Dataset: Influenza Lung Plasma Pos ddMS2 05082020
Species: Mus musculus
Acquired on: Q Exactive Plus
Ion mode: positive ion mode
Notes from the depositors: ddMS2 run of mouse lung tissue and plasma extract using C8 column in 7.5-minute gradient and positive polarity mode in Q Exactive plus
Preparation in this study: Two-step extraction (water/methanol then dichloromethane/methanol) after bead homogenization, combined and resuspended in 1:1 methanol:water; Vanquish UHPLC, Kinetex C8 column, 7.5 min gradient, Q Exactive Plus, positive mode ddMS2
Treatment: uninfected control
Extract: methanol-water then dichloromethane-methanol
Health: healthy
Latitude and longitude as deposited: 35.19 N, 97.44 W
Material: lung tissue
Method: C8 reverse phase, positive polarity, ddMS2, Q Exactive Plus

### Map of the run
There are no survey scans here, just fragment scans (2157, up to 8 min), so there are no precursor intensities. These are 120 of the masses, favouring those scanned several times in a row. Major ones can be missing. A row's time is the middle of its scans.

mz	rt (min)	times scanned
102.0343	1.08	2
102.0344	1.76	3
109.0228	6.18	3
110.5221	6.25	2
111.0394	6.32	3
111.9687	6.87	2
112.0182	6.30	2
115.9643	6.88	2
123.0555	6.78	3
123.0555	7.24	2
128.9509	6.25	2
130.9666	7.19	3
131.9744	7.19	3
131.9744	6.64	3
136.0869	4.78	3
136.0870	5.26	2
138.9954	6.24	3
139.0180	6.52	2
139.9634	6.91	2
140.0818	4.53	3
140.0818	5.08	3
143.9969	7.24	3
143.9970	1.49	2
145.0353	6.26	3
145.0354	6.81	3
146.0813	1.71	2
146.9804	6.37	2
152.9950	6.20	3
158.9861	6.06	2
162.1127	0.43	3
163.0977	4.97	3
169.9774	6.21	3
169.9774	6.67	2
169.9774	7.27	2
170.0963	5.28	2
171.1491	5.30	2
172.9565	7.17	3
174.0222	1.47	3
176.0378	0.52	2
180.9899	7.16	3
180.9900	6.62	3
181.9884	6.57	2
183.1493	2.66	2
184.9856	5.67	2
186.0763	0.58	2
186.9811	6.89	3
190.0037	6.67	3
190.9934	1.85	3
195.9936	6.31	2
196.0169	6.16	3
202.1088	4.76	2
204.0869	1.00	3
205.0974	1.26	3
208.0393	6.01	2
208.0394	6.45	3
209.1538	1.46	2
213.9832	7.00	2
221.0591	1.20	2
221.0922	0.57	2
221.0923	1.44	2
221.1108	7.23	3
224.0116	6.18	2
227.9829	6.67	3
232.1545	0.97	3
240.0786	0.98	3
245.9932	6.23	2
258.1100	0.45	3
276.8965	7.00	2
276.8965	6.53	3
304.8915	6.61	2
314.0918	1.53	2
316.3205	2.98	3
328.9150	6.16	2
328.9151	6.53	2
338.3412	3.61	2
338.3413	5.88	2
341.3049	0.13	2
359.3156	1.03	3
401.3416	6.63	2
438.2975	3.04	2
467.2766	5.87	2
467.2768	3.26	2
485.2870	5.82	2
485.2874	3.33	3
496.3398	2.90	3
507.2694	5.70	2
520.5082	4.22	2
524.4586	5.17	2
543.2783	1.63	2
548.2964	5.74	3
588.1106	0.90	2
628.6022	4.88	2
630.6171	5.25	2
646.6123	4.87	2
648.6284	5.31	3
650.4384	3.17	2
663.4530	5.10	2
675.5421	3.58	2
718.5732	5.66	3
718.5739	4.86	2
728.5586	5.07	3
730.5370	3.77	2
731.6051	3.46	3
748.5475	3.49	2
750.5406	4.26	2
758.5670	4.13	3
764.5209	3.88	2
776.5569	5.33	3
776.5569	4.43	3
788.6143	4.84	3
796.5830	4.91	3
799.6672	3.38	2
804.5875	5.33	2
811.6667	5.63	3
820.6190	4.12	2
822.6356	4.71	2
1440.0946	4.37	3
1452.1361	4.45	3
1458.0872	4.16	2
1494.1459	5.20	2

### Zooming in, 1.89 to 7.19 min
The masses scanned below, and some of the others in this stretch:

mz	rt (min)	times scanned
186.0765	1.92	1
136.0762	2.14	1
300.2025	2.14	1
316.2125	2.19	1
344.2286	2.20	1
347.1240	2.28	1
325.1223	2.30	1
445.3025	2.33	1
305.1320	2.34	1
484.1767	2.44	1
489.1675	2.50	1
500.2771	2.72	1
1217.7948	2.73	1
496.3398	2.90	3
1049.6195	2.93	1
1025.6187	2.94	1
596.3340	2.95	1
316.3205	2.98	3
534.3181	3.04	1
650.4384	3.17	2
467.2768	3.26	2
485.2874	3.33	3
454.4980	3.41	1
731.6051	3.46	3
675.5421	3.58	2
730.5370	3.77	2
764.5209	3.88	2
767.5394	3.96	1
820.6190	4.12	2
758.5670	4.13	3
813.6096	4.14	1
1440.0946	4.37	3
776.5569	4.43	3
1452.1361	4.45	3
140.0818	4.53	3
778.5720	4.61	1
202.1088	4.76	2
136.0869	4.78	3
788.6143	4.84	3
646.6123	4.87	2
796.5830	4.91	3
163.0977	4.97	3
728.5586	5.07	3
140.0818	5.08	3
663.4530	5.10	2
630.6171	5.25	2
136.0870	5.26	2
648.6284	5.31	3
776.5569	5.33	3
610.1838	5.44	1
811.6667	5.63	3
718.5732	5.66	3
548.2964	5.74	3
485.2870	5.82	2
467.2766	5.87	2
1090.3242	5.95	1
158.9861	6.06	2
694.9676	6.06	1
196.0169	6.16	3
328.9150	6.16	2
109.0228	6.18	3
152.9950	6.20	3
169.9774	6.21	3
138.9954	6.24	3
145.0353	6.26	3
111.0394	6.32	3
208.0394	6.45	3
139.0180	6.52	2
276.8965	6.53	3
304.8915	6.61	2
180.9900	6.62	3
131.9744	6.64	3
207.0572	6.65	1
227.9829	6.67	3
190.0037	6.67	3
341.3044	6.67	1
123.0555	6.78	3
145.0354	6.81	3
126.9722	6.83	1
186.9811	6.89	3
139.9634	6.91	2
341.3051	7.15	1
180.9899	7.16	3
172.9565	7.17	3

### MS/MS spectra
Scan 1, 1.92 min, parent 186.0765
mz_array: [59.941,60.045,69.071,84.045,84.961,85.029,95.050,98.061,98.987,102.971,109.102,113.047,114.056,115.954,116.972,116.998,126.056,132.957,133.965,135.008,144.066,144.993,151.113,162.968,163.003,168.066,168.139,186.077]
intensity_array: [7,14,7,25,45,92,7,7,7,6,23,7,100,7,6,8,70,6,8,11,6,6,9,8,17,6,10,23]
Composition C8H12NO4+; not identified further.
Fragment ions: 60.045: C2H6NO+ | 69.071: C5H9+ | 84.045: C4H6NO+ | 85.029: C4H5O2+ | 95.050: C6H7O+ loss of C2H5NO3 | 98.061: C5H8NO+ loss of C3H4O3 | 114.056: C5H8NO2+ loss of C3H4O2 | 126.056: C6H8NO2+ loss of C2H4O2 | 144.066: C6H10NO3+ loss of C2H2O | 168.066: C8H10NO3+ loss of H2O | 186.077: precursor

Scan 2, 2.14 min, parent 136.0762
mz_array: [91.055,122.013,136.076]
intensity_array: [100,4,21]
Composition C8H10NO+; not identified further.
Fragment ions: 91.055: C7H7+ loss of CH3NO | 136.076: precursor

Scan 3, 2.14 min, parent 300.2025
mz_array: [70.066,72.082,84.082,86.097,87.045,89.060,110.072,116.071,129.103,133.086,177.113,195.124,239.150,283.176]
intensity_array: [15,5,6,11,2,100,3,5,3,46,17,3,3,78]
Best structure, with high confidence: Hexaethylene glycol, OCCOCCOCCOCCOCCOCCO (C12H26O7, [M+NH4]+). Class: Organooxygen compounds.
Fragment ions: 89.060: C4H9O2+ | 133.086: C6H13O3+ | 283.176: C12H27O7+ loss of NH3
Chance of each structure for C12H26O7 [M+NH4]+: 92% Hexaethylene glycol, OCCOCCOCCOCCOCCOCCO | 8% none of these

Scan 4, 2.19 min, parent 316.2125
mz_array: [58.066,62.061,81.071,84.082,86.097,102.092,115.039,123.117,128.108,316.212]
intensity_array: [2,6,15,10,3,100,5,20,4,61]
Ion C16H30NO5+, likely [M+H]+ of C16H29NO5; structure open. Class: Fatty Acyls.
Fragment ions: 62.061: C2H8NO+ | 81.071: C6H9+ | 84.082: C5H10N+ | 102.092: C5H12NO+ | 115.039: C5H7O3+ | 123.117: C9H15+ | 128.108: C7H14NO+ | 316.212: precursor
Chance of each structure for C16H29NO5 [M+H]+: 10% COC(=O)CCC(=O)OCCN1C(C)(C)CC(O)CC1(C)C | 4% CC1(C)CC(OC(=O)CCCC(=O)O)CC(C)(C)N1CCO (in silico) | 4% COC(=O)CCC(=O)OC1CC(C)(C)N(CCO)C(C)(C)C1 (in silico) | 82% none of these

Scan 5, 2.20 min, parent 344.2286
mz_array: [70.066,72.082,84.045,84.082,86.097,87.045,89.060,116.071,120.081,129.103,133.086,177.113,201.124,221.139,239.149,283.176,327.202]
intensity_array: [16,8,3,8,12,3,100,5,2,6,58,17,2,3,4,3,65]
Best structure, with high confidence: heptaethylene glycol, OCCOCCOCCOCCOCCOCCOCCO (C14H30O8, [M+NH4]+). Class: Organooxygen compounds.
Fragment ions: 89.060: C4H9O2+ | 133.086: C6H13O3+ | 177.113: C8H17O4+ | 327.202: C14H31O8+ loss of NH3
Chance of each structure for C14H30O8 [M+NH4]+: 93% heptaethylene glycol, OCCOCCOCCOCCOCCOCCOCCO | 7% none of these

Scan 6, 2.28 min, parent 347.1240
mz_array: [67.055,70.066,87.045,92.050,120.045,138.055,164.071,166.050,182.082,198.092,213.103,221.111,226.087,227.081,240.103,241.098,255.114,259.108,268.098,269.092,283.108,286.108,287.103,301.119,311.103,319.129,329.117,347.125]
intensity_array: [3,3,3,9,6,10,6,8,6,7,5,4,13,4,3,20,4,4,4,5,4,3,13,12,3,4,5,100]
Ion C17H19N2O6+, likely [M+H]+ of C17H18N2O6; structure open.
Fragment ions: 67.055: C5H7+ | 70.066: C4H8N+ | 87.045: C4H7O2+ | 92.050: C6H6N+ | 120.045: C7H6NO+ | 138.055: C7H8NO2+ | 164.071: C9H10NO2+ | 166.050: C8H8NO3+ | 182.082: C9H12NO3+ | 198.092: C13H12NO+ | 213.103: C13H13N2O+ | 226.087: C14H12NO2+ | 240.103: C15H14NO2+ | 241.098: C14H13N2O2+ | 255.114: C15H15N2O2+ loss of C2H4O4 | 268.098: C16H14NO3+ loss of CH5NO3 | 269.092: C15H13N2O3+ loss of C2H6O3 | 283.108: C16H15N2O3+ loss of CH2O2 + H2O | 286.108: C16H16NO4+ loss of CH3NO2 | 287.103: C15H15N2O4+ loss of C2H4O2 | 301.119: C16H17N2O4+ loss of CH2O2 | 329.117: C17H17N2O5+ loss of H2O | 347.125: precursor

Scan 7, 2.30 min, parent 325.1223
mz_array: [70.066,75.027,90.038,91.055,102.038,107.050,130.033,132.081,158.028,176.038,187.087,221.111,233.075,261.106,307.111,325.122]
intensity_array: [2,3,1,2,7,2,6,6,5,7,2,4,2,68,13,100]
Ranked ion formulas (unconfirmed): C15H21N2O4S+, score 0.32. Small ions: 132.081 C9H10N+.

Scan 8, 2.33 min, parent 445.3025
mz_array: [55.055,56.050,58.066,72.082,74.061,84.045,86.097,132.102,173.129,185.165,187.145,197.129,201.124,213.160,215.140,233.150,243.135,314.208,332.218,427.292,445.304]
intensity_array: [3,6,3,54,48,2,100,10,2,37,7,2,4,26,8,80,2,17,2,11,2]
Ion C21H41N4O6+, likely [M+H]+ of C21H40N4O6; structure open.
Fragment ions: 56.050: C3H6N+ | 72.082: C4H10N+ | 74.061: C3H8NO+ | 86.097: C5H12N+ | 132.102: C6H14NO2+ | 185.165: C10H21N2O+ | 187.145: C9H19N2O2+ | 213.160: C11H21N2O2+ | 215.140: C10H19N2O3+ | 233.150: C10H21N2O4+ | 314.208: C15H28N3O4+ | 427.292: C21H39N4O5+ loss of H2O | 445.304: precursor

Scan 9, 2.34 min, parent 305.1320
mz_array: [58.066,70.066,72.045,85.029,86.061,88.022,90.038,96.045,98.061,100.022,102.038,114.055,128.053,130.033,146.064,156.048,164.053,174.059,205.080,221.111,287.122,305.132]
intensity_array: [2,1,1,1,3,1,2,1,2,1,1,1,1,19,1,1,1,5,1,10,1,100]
Ion C16H21N2O2S+, likely [M+H]+ of C16H20N2O2S; structure open.
Fragment ions: 58.066: C3H8N+ | 70.066: C4H8N+ | 85.029: C4H5O2+ | 86.061: C4H8NO+ | 88.022: C3H6NS+ | 90.038: C3H8NS+ | 96.045: C5H6NO+ | 98.061: C5H8NO+ | 100.022: C4H6NS+ | 114.055: C5H8NO2+ | 128.053: C6H10NS+ | 130.033: C5H8NOS+ | 156.048: C7H10NOS+ | 174.059: C7H12NO2S+ | 221.111: C12H17N2S+ loss of C4H4O2 | 305.132: precursor

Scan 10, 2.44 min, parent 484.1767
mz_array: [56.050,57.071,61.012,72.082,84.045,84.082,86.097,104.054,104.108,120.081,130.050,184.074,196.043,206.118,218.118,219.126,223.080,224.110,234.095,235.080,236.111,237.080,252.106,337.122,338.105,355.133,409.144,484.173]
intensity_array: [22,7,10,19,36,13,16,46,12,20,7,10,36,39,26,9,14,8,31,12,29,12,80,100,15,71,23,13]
Small ions: 130.050 C5H8NO3+, 120.081 C8H10N+, 104.108 C5H14NO+, 86.097 C5H12N+, 84.082 C5H10N+, 84.045 C4H6NO+, 72.082 C4H10N+, 57.071 C4H9+, 56.050 C3H6N+.

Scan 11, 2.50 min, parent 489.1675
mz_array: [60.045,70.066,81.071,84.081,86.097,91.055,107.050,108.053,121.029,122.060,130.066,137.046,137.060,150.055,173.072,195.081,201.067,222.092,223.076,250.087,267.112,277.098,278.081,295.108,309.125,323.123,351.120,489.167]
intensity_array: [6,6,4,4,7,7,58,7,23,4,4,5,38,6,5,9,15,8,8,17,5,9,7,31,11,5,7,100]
Small ions: 130.066 C9H8N+, 107.050 C7H7O+, 91.055 C7H7+, 86.097 C5H12N+, 84.081 C5H10N+, 81.071 C6H9+, 70.066 C4H8N+, 60.045 C2H6NO+.

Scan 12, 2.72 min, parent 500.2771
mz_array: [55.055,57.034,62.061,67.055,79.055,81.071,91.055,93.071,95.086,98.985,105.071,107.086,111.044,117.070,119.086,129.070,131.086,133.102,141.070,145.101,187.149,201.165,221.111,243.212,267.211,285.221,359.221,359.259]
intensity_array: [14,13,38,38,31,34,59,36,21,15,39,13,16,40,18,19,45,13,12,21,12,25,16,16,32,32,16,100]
Tentatively the lipid LPE 20:5 (C25H42NO7P, [M+H]+).
Fragment ions: 55.055: C4H7+ | 57.034: C3H5O+ | 62.061: C2H8NO+ | 67.055: C5H7+ | 79.055: C6H7+ | 81.071: C6H9+ | 91.055: C7H7+ | 93.071: C7H9+ | 95.086: C7H11+ | 98.985: H4O4P+ | 105.071: C8H9+ | 107.086: C8H11+ | 111.044: C6H7O2+ | 117.070: C9H9+ | 119.086: C9H11+ | 129.070: C10H9+ | 131.086: C10H11+ | 133.102: C10H13+ | 141.070: C11H9+ | 145.101: C11H13+ | 187.149: C14H19+ | 201.165: C15H21+ | 243.212: C18H27+ | 359.221: C15H36O7P+ | 359.259: C23H35O3+

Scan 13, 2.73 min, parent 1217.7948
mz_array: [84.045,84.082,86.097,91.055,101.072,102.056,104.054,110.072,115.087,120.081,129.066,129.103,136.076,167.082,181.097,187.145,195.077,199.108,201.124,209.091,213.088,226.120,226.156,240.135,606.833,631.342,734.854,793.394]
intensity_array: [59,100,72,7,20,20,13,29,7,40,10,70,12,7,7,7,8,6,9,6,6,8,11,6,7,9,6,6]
Best ion formula, uncertain: C59H105N14O13+.
Fragment ions: 84.045: C4H6NO+ | 84.082: C5H10N+ | 86.097: C5H12N+ | 91.055: C7H7+ | 101.072: C4H9N2O+ | 102.056: C4H8NO2+ | 110.072: C5H8N3+ | 115.087: C5H11N2O+ | 120.081: C8H10N+ | 129.066: C5H9N2O2+ | 129.103: C6H13N2O+ | 136.076: C8H10NO+ | 167.082: C8H11N2O2+ | 187.145: C9H19N2O2+ | 195.077: C9H11N2O3+ | 199.108: C9H15N2O3+ | 201.124: C9H17N2O3+ | 213.088: C9H13N2O4+ | 226.120: C10H16N3O3+ | 226.156: C11H20N3O2+ | 240.135: C11H18N3O3+ | 793.394: C28H53N14O13+

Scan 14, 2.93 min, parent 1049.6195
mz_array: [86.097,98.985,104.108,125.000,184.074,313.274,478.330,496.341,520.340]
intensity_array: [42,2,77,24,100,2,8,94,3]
Small ions: 104.108 C5H14NO+, 86.097 C5H12N+.

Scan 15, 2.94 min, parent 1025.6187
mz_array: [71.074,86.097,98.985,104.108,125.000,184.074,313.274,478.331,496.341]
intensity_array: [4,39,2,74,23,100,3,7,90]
Small ions: 104.108 C5H14NO+, 86.097 C5H12N+.

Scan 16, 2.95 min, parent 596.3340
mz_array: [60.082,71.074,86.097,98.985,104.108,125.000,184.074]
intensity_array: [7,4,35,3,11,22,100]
Ranked ion formulas (unconfirmed): C31H51NO8P+, score 0.53. Top candidate: [M+H]+ of C31H50NO8P. Under C31H51NO8P+: assigned product ions: 184.074 C5H15NO4P+, 125.000 C2H6O4P+, 104.108 C5H14NO+, 86.097 C5H12N+, 60.082 C3H10N+.

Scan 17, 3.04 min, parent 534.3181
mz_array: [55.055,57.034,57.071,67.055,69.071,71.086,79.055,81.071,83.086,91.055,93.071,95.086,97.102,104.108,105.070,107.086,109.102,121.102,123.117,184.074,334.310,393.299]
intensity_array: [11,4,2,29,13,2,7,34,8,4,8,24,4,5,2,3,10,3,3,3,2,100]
Composition C26H49NO8P+; not identified further. Class: Glycerophospholipids.
Fragment ions: 55.055: C4H7+ | 67.055: C5H7+ | 69.071: C5H9+ | 79.055: C6H7+ | 81.071: C6H9+ | 83.086: C6H11+ | 93.071: C7H9+ | 95.086: C7H11+ | 104.108: C5H14NO+ | 109.102: C8H13+

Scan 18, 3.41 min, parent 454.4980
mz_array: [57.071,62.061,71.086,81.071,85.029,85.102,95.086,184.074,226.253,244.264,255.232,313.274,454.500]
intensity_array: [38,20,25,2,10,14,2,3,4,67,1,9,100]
Ion C30H64NO+, likely [M+H]+ of C30H63NO; structure open. Class: Organonitrogen compounds.
Fragment ions: 57.071: C4H9+ | 62.061: C2H8NO+ | 71.086: C5H11+ | 85.102: C6H13+ | 226.253: C15H32N+ | 244.264: C15H34NO+ | 454.500: precursor

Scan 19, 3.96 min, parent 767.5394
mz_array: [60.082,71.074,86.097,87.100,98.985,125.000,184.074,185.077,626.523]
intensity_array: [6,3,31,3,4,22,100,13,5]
Best ion formula, uncertain: C43H77NO8P+. The selected precursor is its M+1 isotope peak.

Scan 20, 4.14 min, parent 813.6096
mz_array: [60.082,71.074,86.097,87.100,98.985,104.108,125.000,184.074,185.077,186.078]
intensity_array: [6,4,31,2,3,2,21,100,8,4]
Best ion formula, uncertain: C45H86N2O8P+.
Fragment ions: 60.082: C3H10N+ | 86.097: C5H12N+ | 125.000: C2H6O4P+ | 184.074: C5H15NO4P+

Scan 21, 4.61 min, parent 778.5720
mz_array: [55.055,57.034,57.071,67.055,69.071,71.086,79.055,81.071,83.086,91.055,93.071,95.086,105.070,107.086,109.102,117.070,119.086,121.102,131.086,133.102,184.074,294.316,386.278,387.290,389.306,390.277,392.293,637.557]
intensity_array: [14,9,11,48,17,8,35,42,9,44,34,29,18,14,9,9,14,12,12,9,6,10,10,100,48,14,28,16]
Composition C45H81NO7P+; not identified further. Class: Glycerophospholipids.
Fragment ions: 55.055: C4H7+ | 57.034: C3H5O+ | 57.071: C4H9+ | 67.055: C5H7+ | 69.071: C5H9+ | 71.086: C5H11+ | 79.055: C6H7+ | 81.071: C6H9+ | 83.086: C6H11+ | 91.055: C7H7+ | 93.071: C7H9+ | 95.086: C7H11+ | 105.070: C8H9+ | 107.086: C8H11+ | 109.102: C8H13+ | 117.070: C9H9+ | 119.086: C9H11+ | 121.102: C9H13+ | 131.086: C10H11+ | 133.102: C10H13+ | 184.074: C5H15NO4P+ | 294.316: C20H40N+ | 389.306: C25H41O3+ | 390.277: C24H38O4+• | 392.293: C20H43NO4P+

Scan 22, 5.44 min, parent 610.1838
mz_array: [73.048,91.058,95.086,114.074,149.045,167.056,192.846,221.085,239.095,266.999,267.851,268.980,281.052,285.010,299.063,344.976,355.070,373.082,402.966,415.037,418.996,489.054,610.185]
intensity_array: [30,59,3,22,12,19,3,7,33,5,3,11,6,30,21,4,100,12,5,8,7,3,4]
Reads as siloxane background ion.

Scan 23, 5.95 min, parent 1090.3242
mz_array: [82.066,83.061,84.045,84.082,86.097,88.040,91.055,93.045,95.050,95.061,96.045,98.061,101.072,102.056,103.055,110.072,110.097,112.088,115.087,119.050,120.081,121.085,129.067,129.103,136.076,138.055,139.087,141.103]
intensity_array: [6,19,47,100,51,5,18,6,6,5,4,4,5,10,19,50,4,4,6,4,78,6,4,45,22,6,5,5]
Small ions: 120.081 C8H10N+, 115.087 C5H11N2O+, 110.072 C5H8N3+, 103.055 C8H7+, 102.056 C4H8NO2+, 101.072 C4H9N2O+, 95.050 C6H7O+, 93.045 C5H5N2+, 91.055 C7H7+, 88.040 C3H6NO2+, 86.097 C5H12N+, 84.082 C5H10N+, 84.045 C4H6NO+, 83.061 C4H7N2+, 82.066 C5H8N+.

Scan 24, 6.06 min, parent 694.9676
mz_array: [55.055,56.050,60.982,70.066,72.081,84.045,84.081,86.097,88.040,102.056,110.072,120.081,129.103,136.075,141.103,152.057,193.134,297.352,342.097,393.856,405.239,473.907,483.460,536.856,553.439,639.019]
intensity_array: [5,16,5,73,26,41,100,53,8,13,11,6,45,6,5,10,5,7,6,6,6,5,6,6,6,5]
Small ions: 141.103 C7H13N2O+, 120.081 C8H10N+, 110.072 C5H8N3+, 102.056 C4H8NO2+, 88.040 C3H6NO2+, 86.097 C5H12N+, 84.081 C5H10N+, 84.045 C4H6NO+, 72.081 C4H10N+, 70.066 C4H8N+, 56.050 C3H6N+, 55.055 C4H7+.

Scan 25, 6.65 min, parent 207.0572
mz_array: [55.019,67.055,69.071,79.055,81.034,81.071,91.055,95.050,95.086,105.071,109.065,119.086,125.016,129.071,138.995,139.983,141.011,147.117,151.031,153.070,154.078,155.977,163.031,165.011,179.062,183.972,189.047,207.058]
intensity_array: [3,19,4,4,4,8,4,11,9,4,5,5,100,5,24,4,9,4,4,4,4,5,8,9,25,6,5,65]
Composition C12H12ClO+; not identified further. This scan alone may not settle the call.
Fragment ions: 67.055: C5H7+ | 81.071: C6H9+ | 91.055: C7H7+ | 95.050: C6H7O+ | 105.071: C8H9+ | 109.065: C7H9O+ loss of C5H3Cl | 119.086: C9H11+ loss of C3HClO | 125.016: C7H6Cl+ loss of C5H6O | 129.071: C10H9+ loss of C2H3ClO | 138.995: C7H4ClO+ loss of C5H8 | 141.011: C7H6ClO+ loss of C5H6 | 151.031: C9H8Cl+ loss of C3H4O | 163.031: C10H8Cl+ loss of C2H4O | 165.011: C9H6ClO+ loss of C3H6 | 179.062: C11H12Cl+ loss of CO | 189.047: C12H10Cl+ loss of H2O | 207.058: precursor
Chance of each structure: 20% 2-(2-chlorophenyl)-2-hydroxycyclohexan-1-one, O=C1CCCCC1(O)c1ccccc1Cl as [M+H-H2O]+ | 4% 2-(4-chlorophenyl)cyclohex-2-en-1-one, O=C1CCCC=C1c1ccc(Cl)cc1 as [M+H]+ | 3% 2-[(2-chlorophenyl)methylidene]cyclopentan-1-one, O=C1CCCC1=Cc1ccccc1Cl as [M+H]+ | 73% none of these

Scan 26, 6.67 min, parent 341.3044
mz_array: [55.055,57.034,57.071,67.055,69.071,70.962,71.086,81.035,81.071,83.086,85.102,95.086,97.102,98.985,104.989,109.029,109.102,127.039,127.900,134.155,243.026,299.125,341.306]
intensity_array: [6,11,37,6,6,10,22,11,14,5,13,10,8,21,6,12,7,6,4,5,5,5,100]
Likely the lipid MG 18:0 (C21H42O4, [M+H-H2O]+).
Fragment ions: 55.055: C4H7+ | 57.034: C3H5O+ | 57.071: C4H9+ | 67.055: C5H7+ | 69.071: C5H9+ | 71.086: C5H11+ | 81.035: C5H5O+ | 81.071: C6H9+ | 83.086: C6H11+ | 85.102: C6H13+ | 95.086: C7H11+ | 97.102: C7H13+ | 109.102: C8H13+ | 341.306: precursor

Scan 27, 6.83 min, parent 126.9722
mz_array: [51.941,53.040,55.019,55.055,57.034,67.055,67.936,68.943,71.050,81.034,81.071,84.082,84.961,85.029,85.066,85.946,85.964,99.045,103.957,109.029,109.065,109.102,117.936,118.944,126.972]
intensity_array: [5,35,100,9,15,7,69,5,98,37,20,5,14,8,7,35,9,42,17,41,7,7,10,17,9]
Unassigned.

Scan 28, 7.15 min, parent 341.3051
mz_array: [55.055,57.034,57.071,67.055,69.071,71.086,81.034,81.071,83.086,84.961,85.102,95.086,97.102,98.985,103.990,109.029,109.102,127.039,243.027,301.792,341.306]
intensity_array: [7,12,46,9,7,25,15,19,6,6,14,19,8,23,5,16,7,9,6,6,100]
Likely the lipid MG 18:0 (C21H42O4, [M+H-H2O]+).
Fragment ions: 55.055: C4H7+ | 57.034: C3H5O+ | 57.071: C4H9+ | 67.055: C5H7+ | 69.071: C5H9+ | 71.086: C5H11+ | 81.034: C5H5O+ | 81.071: C6H9+ | 83.086: C6H11+ | 85.102: C6H13+ | 95.086: C7H11+ | 97.102: C7H13+ | 109.102: C8H13+ | 341.306: precursor

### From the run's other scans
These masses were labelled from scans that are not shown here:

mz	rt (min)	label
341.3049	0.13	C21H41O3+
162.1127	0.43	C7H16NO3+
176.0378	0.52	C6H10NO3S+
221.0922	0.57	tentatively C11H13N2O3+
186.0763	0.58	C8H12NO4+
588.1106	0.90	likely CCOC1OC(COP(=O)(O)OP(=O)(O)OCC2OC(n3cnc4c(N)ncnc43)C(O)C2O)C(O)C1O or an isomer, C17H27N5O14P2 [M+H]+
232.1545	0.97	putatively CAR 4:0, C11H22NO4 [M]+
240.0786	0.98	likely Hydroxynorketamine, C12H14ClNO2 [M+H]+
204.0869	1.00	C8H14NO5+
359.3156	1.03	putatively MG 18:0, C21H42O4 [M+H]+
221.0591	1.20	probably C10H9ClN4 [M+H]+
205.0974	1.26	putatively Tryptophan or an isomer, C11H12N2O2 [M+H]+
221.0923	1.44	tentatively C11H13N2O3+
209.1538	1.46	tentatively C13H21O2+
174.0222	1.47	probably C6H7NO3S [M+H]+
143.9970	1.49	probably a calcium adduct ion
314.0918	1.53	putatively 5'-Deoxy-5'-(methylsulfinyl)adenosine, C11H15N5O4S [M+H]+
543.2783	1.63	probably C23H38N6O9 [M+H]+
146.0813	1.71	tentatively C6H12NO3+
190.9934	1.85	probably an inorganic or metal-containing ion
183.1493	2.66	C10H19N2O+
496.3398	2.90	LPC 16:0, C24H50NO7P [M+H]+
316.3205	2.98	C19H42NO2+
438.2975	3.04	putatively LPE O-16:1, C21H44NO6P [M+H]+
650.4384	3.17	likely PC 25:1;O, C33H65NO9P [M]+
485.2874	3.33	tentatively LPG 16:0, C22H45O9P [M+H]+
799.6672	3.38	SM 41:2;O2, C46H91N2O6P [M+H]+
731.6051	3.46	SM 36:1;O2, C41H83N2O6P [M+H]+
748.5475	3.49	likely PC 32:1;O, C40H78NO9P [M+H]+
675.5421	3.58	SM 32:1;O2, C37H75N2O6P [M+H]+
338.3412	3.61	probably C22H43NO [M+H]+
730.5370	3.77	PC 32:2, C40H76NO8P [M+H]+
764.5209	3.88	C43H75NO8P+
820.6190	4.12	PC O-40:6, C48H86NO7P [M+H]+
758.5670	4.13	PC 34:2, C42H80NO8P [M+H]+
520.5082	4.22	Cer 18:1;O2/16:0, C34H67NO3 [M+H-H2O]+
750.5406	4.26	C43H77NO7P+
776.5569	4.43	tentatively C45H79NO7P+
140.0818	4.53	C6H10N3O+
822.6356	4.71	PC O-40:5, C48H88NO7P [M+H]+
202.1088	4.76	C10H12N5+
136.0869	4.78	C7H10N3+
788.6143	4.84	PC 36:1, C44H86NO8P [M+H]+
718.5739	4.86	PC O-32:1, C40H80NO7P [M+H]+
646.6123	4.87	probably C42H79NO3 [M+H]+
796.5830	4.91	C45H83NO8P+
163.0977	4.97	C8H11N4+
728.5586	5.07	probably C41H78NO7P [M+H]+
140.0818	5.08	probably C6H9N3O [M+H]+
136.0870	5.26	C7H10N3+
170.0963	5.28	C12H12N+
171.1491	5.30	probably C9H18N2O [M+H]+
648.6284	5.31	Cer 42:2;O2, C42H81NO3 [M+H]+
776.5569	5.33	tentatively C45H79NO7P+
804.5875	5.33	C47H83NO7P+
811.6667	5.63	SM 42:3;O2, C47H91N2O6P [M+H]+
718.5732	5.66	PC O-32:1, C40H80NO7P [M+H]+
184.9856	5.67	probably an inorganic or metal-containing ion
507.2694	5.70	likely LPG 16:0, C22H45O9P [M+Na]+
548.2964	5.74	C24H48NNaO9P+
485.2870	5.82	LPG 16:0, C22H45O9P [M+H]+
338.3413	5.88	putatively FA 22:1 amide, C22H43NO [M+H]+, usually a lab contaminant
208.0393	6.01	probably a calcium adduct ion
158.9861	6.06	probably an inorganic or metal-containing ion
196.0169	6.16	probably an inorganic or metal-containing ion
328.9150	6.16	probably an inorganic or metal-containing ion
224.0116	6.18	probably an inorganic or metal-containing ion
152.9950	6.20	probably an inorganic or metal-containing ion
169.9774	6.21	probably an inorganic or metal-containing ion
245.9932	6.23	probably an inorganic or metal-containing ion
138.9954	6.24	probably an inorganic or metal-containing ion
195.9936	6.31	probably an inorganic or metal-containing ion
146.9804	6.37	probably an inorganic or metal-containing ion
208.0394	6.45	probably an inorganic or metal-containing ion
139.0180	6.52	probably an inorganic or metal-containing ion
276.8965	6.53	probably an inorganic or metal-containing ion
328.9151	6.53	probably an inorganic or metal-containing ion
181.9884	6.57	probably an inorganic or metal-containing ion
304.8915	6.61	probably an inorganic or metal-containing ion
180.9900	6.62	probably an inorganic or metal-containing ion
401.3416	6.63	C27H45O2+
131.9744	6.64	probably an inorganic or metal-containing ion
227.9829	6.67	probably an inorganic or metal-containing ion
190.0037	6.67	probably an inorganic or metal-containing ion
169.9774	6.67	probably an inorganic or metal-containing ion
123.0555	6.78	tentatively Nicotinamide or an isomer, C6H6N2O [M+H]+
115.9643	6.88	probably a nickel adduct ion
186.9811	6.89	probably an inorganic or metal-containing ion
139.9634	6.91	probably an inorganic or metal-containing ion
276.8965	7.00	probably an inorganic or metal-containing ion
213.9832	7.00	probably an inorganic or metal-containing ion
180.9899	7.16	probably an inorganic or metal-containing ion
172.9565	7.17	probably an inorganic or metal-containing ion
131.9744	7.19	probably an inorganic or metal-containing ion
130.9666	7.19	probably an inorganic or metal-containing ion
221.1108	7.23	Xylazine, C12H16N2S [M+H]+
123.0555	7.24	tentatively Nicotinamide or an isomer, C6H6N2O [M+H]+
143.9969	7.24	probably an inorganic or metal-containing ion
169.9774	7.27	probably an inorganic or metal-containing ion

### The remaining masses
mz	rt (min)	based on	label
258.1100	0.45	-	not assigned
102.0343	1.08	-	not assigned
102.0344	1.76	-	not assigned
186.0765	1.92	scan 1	C8H12NO4+
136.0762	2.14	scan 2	C8H10NO+
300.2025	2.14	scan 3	Hexaethylene glycol, C12H26O7 [M+NH4]+, usually a lab contaminant
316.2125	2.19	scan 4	probably C16H29NO5 [M+H]+
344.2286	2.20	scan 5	heptaethylene glycol, C14H30O8 [M+NH4]+, usually a lab contaminant
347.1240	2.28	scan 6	probably C17H18N2O6 [M+H]+
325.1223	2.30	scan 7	not assigned
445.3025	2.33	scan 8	probably C21H40N4O6 [M+H]+
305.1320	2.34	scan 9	probably C16H20N2O2S [M+H]+
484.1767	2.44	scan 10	not assigned
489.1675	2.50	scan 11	not assigned
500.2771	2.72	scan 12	tentatively LPE 20:5, C25H42NO7P [M+H]+
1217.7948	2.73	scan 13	tentatively C59H105N14O13+
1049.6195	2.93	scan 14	not assigned
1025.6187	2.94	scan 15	not assigned
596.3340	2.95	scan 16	not assigned
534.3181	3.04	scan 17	C26H49NO8P+
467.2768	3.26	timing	probably [M+H-H2O]+ of the molecule that gives 485.2874 (tentatively LPG 16:0)
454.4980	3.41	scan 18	probably C30H63NO [M+H]+
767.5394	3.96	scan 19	perhaps an isotope peak of C43H77NO8P+
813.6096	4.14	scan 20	tentatively C45H86N2O8P+
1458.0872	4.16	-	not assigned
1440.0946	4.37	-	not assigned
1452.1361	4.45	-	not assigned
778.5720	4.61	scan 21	C45H81NO7P+
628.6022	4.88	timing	probably [M+H-H2O]+ of the molecule that gives 646.6123 (C42H79NO3)
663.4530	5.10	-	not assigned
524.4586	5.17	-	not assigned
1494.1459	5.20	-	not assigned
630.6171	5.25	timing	probably [M+H-H2O]+ of the molecule that gives 648.6284 (Cer 42:2;O2)
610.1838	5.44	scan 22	probably a siloxane background ion
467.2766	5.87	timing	probably [M+H-H2O]+ of the molecule that gives 485.2870 (LPG 16:0)
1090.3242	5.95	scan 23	not assigned
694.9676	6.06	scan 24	not assigned
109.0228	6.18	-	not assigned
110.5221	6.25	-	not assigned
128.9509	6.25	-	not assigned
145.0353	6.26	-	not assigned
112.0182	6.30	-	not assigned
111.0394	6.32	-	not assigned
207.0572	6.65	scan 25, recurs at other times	probably C12H12ClO+ (perhaps background, or a peak's tail)
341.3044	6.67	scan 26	likely MG 18:0, C21H42O4 [M+H-H2O]+
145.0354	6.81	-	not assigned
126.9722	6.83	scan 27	not assigned
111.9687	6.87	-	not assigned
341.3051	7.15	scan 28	likely MG 18:0, C21H42O4 [M+H-H2O]+

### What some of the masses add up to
- At 3.33 min, 2 masses probably come from one molecule, tentatively LPG 16:0 (C22H45O9P): 485.2874 [M+H]+ and 467.2768 [M+H-H2O]+.
- At 4.87 min, 2 masses probably come from one molecule, C42H79NO3: 646.6123 [M+H]+ and 628.6022 [M+H-H2O]+.
- At 5.31 min, 2 masses probably come from one molecule, Cer 42:2;O2 (C42H81NO3): 648.6284 [M+H]+ and 630.6171 [M+H-H2O]+.
- At 5.82 min, 2 masses probably come from one molecule, LPG 16:0 (C22H45O9P): 485.2870 [M+H]+ and 467.2766 [M+H-H2O]+.